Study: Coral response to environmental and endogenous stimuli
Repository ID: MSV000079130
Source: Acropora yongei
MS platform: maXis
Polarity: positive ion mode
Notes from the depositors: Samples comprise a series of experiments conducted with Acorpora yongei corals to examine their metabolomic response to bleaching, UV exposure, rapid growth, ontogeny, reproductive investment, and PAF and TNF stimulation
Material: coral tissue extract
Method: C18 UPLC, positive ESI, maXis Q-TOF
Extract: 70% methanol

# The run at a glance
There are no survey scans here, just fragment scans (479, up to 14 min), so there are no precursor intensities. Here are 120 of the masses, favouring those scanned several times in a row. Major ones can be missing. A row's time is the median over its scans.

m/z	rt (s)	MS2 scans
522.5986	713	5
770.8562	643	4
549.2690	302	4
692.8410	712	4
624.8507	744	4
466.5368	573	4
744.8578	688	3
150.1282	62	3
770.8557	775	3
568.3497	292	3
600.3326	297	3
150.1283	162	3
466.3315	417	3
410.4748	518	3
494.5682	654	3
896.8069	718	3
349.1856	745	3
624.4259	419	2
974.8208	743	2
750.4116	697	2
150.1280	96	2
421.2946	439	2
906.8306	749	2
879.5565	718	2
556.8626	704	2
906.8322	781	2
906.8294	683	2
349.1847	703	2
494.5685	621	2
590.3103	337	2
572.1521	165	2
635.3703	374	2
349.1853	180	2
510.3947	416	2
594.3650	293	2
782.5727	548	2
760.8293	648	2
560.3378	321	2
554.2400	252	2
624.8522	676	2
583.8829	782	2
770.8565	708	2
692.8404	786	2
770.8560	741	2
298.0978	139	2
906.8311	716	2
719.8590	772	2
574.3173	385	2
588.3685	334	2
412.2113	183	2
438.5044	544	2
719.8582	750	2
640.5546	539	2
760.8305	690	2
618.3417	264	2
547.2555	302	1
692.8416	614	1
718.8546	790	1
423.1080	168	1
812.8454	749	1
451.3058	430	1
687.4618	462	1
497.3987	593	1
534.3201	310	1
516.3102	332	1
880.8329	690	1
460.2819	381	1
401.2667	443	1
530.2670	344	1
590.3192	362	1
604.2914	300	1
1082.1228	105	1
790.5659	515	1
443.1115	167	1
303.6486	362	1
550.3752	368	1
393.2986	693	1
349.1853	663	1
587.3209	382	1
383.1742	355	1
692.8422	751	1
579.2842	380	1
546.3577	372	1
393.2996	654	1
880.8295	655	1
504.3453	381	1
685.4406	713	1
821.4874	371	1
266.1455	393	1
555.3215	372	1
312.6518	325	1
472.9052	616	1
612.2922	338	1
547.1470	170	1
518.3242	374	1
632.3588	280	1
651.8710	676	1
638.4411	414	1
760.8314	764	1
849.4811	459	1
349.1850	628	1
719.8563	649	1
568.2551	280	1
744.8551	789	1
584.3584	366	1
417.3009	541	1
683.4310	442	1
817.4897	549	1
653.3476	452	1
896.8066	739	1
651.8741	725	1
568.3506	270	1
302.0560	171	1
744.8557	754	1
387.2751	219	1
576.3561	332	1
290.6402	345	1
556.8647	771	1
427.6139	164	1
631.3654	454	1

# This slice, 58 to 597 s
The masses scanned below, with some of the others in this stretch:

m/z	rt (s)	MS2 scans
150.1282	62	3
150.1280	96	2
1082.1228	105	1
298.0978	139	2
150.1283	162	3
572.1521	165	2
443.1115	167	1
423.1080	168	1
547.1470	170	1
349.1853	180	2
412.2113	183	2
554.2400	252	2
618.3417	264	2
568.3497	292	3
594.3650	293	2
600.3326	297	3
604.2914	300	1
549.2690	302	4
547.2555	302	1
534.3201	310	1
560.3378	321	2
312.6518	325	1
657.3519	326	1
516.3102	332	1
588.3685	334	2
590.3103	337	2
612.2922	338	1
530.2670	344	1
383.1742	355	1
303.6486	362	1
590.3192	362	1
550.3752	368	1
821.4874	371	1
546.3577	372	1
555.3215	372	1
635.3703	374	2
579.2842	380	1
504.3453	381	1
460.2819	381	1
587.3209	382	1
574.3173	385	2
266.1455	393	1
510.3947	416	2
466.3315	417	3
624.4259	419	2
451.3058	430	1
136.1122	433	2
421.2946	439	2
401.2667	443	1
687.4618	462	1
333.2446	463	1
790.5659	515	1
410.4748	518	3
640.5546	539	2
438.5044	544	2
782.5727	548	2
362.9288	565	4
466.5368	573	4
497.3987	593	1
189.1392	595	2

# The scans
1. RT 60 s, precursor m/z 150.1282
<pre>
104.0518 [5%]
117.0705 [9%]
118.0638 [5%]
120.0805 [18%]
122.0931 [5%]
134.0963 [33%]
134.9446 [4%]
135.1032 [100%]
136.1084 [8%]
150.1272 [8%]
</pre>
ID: Best ion formula, uncertain: C10H16N+.
Fragment ions: 120.0805: C8H10N+ loss of C2H6; 134.0963: C9H12N+ loss of CH4; 150.1272: precursor

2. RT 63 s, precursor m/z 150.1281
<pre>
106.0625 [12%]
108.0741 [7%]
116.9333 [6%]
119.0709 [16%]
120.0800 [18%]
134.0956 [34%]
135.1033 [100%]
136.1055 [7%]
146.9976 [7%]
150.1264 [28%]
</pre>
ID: Ion formula C10H16N+; adduct and structure open. Class: Pyridines and derivatives. A better scan would help confirm this.
Fragment ions: 120.0800: C8H10N+ loss of C2H6; 134.0956: C9H12N+ loss of CH4; 150.1264: precursor

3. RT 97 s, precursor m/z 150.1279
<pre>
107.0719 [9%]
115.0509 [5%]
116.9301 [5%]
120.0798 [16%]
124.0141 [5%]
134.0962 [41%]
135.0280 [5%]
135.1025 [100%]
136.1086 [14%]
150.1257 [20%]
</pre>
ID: Best ion formula, uncertain: C10H16N+. A better scan would help confirm this.
Fragment ions: 120.0798: C8H10N+ loss of C2H6; 134.0962: C9H12N+ loss of CH4

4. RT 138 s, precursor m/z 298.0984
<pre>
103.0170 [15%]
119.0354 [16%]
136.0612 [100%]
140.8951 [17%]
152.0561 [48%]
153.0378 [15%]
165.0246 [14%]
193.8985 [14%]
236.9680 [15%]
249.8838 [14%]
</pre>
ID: Ion C11H16N5O3S+, likely [M+H]+ of C11H15N5O3S; structure open. A better scan would help confirm this.
Fragment ions: 119.0354: C5H3N4+; 136.0612: C5H6N5+; 152.0561: C5H6N5O+; 153.0378: C8H9OS+
Possible structures for C11H15N5O3S [M+H]+ (probability): 5'-methylthioadenosine, CSCC1OC(n2cnc3c(N)ncnc32)C(O)C1O (0.11); CSC1C(O)C(CO)OC1n1cnc2c(N)ncnc21 (0.04); CC1(n2cnc3c(N)ncnc32)OC(CO)C(O)C1S (0.04); something else (0.81)

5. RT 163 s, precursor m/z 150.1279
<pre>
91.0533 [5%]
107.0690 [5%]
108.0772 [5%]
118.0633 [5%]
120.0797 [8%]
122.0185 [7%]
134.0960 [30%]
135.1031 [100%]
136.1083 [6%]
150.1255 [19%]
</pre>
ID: Ion formula C10H16N+; adduct and structure open. Class: Pyridines and derivatives. A better scan would help confirm this.
Fragment ions: 91.0533: C7H7+ loss of C3H9N; 120.0797: C8H10N+ loss of C2H6; 134.0960: C9H12N+ loss of CH4

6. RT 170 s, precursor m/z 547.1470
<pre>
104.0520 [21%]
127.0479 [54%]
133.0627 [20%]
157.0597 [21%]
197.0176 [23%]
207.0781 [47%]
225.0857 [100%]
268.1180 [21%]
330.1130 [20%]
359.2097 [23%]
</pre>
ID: Best ion formula, uncertain: C20H28N4O12P+.
Fragment ions: 157.0597: C6H9N2O3+; 197.0176: C7H5N2O5+; 225.0857: C10H13N2O4+
Possible structures for C20H27N4O12P [M+H]+ (probability): Cc1cn(C2CC(O)C(COP(=O)(O)OC3CC(n4cc(C)c(=O)[nH]c4=O)OC3CO)O2)c(=O)[nH]c1=O (0.38); something else (0.62)

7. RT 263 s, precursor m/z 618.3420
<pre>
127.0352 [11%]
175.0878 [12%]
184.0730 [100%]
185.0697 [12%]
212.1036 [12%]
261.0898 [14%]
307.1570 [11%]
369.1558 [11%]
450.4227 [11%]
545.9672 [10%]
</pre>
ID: Best ion formula, uncertain: C30H53NO10P+.
Fragment ions: 184.0730: C5H15NO4P+; 212.1036: C7H19NO4P+

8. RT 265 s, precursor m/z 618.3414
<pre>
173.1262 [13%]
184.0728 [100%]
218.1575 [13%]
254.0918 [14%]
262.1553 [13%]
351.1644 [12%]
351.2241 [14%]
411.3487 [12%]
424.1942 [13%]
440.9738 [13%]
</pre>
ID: Best ion formula, uncertain: C30H53NO10P+.
Fragment ions: 184.0728: C5H15NO4P+; 262.1553: C12H25NO3P+; 411.3487: C25H47O4+

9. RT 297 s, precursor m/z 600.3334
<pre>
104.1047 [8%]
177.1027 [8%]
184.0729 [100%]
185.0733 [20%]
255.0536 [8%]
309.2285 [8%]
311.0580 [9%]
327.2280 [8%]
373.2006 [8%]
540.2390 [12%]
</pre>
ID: Best ion formula, uncertain: C30H51NO9P+. A better scan would help confirm this.
Fragment ions: 184.0729: C5H15NO4P+; 309.2285: C15H33O6+

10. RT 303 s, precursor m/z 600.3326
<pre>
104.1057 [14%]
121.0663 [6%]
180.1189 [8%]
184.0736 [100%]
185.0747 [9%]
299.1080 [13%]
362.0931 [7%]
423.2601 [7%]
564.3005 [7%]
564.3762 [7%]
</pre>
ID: Best ion formula, uncertain: C30H51NO9P+. A better scan would help confirm this.
Fragment ions: 104.1057: C5H14NO+; 121.0663: C8H9O+; 299.1080: C21H15O2+

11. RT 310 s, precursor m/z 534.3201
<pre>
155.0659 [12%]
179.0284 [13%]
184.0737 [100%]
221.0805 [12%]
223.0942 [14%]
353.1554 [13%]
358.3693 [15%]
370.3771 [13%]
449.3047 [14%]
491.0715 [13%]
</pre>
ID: Best ion formula, uncertain: C26H49NO8P+.
Fragment ions: 221.0805: C12H13O4+; 223.0942: C12H15O4+; 449.3047: C23H46O6P+ loss of C3H3NO2

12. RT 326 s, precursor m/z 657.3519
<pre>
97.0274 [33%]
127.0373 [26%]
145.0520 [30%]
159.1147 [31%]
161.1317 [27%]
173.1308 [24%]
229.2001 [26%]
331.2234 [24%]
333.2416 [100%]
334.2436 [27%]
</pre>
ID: Best ion formula, uncertain: C33H53O13+.
Fragment ions: 97.0274: C5H5O2+; 127.0373: C6H7O3+; 161.1317: C12H17+; 173.1308: C13H17+; 331.2234: C21H31O3+; 333.2416: C21H33O3+
Possible structures for C33H52O13 [M+H]+ (probability): CC(=O)C1=CCC2C3CCC4CC(OC5OC(CO)C(OC6OC(CO)C(O)C(O)C6O)C(O)C5O)C(O)CC4(C)C3CCC12C (0.14); C=C1CC23CCC4C(C)(C(=O)OC5OC(CO)C(O)C(O)C5O)CCCC4(C)C2CCC1(OCC1OC(CO)C(O)C(O)C1O)C3 (0.03); something else (0.83)

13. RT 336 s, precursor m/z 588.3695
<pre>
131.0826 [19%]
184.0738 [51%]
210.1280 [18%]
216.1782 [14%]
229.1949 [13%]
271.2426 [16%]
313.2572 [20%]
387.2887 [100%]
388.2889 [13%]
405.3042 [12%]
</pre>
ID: A weak lead: PC 22:3, C30H54NO8P, [M+H]+. A better scan would help confirm this.
Fragment ions: 210.1280: C15H16N+; 229.1949: C17H25+; 271.2426: C20H31+; 387.2887: C25H39O3+

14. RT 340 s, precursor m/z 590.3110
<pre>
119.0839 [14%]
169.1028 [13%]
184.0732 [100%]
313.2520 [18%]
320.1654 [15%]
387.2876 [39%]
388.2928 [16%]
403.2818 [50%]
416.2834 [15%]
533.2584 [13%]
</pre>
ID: Ion C28H49NO10P+, likely [M+H]+ of C28H48NO10P; structure open. A better scan would help confirm this.
Fragment ions: 119.0839: C9H11+; 169.1028: C13H13+; 184.0732: C5H15NO4P+; 313.2520: C22H33O+; 387.2876: C25H39O3+; 403.2818: C25H39O4+
Possible structures for C28H48NO10P [M+H]+ (probability): CCCCCc1oc(C=CCCCCCCCCC(=O)OCC(O)COP(=O)(O)OCC(N)C(=O)O)c(C)c1C (in silico) (0.12); something else (0.88)

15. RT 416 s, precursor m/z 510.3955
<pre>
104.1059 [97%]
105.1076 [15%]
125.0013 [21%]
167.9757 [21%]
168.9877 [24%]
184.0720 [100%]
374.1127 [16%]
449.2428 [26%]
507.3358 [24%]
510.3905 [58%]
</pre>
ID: Best ion formula, uncertain: C26H57NO6P+.

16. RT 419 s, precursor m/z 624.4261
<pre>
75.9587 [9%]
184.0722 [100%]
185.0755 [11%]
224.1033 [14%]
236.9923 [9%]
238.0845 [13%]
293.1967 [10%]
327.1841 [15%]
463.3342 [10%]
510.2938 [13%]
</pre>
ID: Best ion formula, uncertain: C31H63NO9P+. This ion alone may not settle the call.
Fragment ions: 184.0722: C5H15NO4P+; 224.1033: C8H19NO4P+; 293.1967: C14H29O6+; 463.3342: C28H48O3P+

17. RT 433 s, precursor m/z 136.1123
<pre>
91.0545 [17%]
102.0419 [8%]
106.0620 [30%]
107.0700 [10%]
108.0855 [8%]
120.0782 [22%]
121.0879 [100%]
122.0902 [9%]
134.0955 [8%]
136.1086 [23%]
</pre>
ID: Best ion formula, uncertain: C9H14N+. A better scan would help confirm this.
Fragment ions: 91.0545: C7H7+ loss of C2H7N

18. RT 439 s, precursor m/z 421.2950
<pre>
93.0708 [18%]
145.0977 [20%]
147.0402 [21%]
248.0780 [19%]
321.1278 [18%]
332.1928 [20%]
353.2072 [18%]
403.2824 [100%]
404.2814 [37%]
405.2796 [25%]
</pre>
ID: Best ion formula, uncertain: C25H41O5+. Some main peaks are unassigned, so the spectrum may be mixed.

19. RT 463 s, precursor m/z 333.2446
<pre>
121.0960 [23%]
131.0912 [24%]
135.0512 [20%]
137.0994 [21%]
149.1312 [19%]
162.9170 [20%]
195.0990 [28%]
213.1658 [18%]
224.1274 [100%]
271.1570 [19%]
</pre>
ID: Best ion formula, uncertain: C21H33O3+. A better scan would help confirm this. Some main peaks are unassigned, so the spectrum may be mixed.

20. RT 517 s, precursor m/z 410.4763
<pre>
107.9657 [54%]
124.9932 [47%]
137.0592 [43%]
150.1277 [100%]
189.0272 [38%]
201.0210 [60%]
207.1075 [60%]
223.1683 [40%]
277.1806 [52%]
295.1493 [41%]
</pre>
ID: Best ion formula, uncertain: C28H60N+. A better scan would help confirm this.

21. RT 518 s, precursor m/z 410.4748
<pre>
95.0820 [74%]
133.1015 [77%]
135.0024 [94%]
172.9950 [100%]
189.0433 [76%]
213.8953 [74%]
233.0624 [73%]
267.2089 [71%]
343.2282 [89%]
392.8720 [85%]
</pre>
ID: Best ion formula, uncertain: C28H60N+. A better scan would help confirm this. Some main peaks are unassigned, so the spectrum may be mixed.

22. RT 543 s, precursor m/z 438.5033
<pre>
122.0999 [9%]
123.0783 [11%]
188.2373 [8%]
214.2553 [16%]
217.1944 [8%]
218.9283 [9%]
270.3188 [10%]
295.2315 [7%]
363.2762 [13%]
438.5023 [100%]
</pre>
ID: Best ion formula, uncertain: C30H64N+.

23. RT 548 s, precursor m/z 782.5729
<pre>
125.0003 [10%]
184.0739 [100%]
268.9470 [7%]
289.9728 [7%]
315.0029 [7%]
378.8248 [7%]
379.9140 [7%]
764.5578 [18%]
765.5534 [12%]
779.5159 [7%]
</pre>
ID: Probably PC 36:4, C44H80NO8P, as [M+H]+.
Fragment ions: 125.0003: C2H6O4P+; 764.5578: C44H79NO7P+ loss of H2O

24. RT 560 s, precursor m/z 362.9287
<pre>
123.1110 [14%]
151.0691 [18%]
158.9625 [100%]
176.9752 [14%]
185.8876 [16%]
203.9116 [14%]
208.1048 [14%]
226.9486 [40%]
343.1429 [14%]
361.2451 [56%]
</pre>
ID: Likely salt cluster ion. A better scan would help confirm this.

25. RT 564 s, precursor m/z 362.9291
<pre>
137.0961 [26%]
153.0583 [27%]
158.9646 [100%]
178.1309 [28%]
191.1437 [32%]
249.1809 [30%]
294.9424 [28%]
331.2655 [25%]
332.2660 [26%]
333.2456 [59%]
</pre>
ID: Likely salt cluster ion. A better scan would help confirm this.

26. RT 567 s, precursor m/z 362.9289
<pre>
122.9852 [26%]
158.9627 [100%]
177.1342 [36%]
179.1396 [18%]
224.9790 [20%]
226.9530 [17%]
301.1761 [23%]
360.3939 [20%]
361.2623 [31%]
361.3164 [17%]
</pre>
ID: Likely salt cluster ion. A better scan would help confirm this.

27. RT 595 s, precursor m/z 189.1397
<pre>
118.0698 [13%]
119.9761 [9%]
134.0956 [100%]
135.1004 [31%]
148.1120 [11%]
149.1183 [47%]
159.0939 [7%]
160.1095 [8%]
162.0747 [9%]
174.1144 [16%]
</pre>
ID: Ion formula C12H17N2+; adduct and structure open. A better scan would help confirm this.
Fragment ions: 134.0956: C9H12N+ loss of C3H5N; 148.1120: C10H14N+ loss of C2H3N

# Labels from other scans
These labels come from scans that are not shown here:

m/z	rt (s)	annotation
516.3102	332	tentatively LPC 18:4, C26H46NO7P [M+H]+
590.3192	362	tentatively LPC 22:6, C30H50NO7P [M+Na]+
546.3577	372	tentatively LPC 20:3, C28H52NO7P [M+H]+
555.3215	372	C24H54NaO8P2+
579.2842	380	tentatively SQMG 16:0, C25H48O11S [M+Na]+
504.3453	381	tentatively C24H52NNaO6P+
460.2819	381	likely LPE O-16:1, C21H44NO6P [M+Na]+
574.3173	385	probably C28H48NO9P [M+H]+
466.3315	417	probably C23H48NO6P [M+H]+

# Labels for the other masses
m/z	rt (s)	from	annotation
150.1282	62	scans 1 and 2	tentatively C10H16N+
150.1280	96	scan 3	tentatively C10H16N+
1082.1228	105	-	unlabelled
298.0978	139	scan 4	probably C11H15N5O3S [M+H]+
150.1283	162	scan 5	probably C10H16N+
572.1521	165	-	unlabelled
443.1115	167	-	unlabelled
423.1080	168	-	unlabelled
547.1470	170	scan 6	tentatively C20H28N4O12P+
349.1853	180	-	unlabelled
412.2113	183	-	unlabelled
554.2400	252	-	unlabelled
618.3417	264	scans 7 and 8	tentatively C30H53NO10P+
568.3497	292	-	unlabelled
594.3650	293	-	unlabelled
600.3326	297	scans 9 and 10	tentatively C30H51NO9P+
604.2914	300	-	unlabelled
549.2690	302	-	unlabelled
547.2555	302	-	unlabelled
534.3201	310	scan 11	tentatively C26H49NO8P+
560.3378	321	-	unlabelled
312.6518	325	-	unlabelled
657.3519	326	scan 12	tentatively C33H53O13+
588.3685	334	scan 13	tentatively PC 22:3, C30H54NO8P [M+H]+
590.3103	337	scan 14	probably C28H48NO10P [M+H]+
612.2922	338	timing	probably [M+Na]+ of the molecule that gives 590.3103 (C28H48NO10P)
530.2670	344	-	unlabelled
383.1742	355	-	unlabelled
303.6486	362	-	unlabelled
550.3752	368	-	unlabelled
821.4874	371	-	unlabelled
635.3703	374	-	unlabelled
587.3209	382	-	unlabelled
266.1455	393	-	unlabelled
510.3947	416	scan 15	tentatively C26H57NO6P+
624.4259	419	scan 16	tentatively C31H63NO9P+
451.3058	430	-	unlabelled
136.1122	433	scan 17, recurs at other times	tentatively C9H14N+ (perhaps background, or a peak's tail)
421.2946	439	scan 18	tentatively C25H41O5+ (the spectrum may be mixed)
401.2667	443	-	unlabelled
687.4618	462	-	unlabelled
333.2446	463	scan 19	tentatively C21H33O3+ (the spectrum may be mixed)
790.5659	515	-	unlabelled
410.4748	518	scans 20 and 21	tentatively C28H60N+
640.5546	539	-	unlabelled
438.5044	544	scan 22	tentatively C30H64N+
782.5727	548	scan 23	likely PC 36:4, C44H80NO8P [M+H]+
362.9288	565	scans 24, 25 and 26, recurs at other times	probably a salt cluster ion (perhaps background, or a peak's tail)
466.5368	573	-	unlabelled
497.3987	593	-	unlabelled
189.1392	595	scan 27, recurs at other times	probably C12H17N2+ (perhaps background, or a peak's tail)

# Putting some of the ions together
- At 337 s, 2 masses probably come from one molecule, C28H48NO10P: 590.3103 [M+H]+ and 612.2922 [M+Na]+.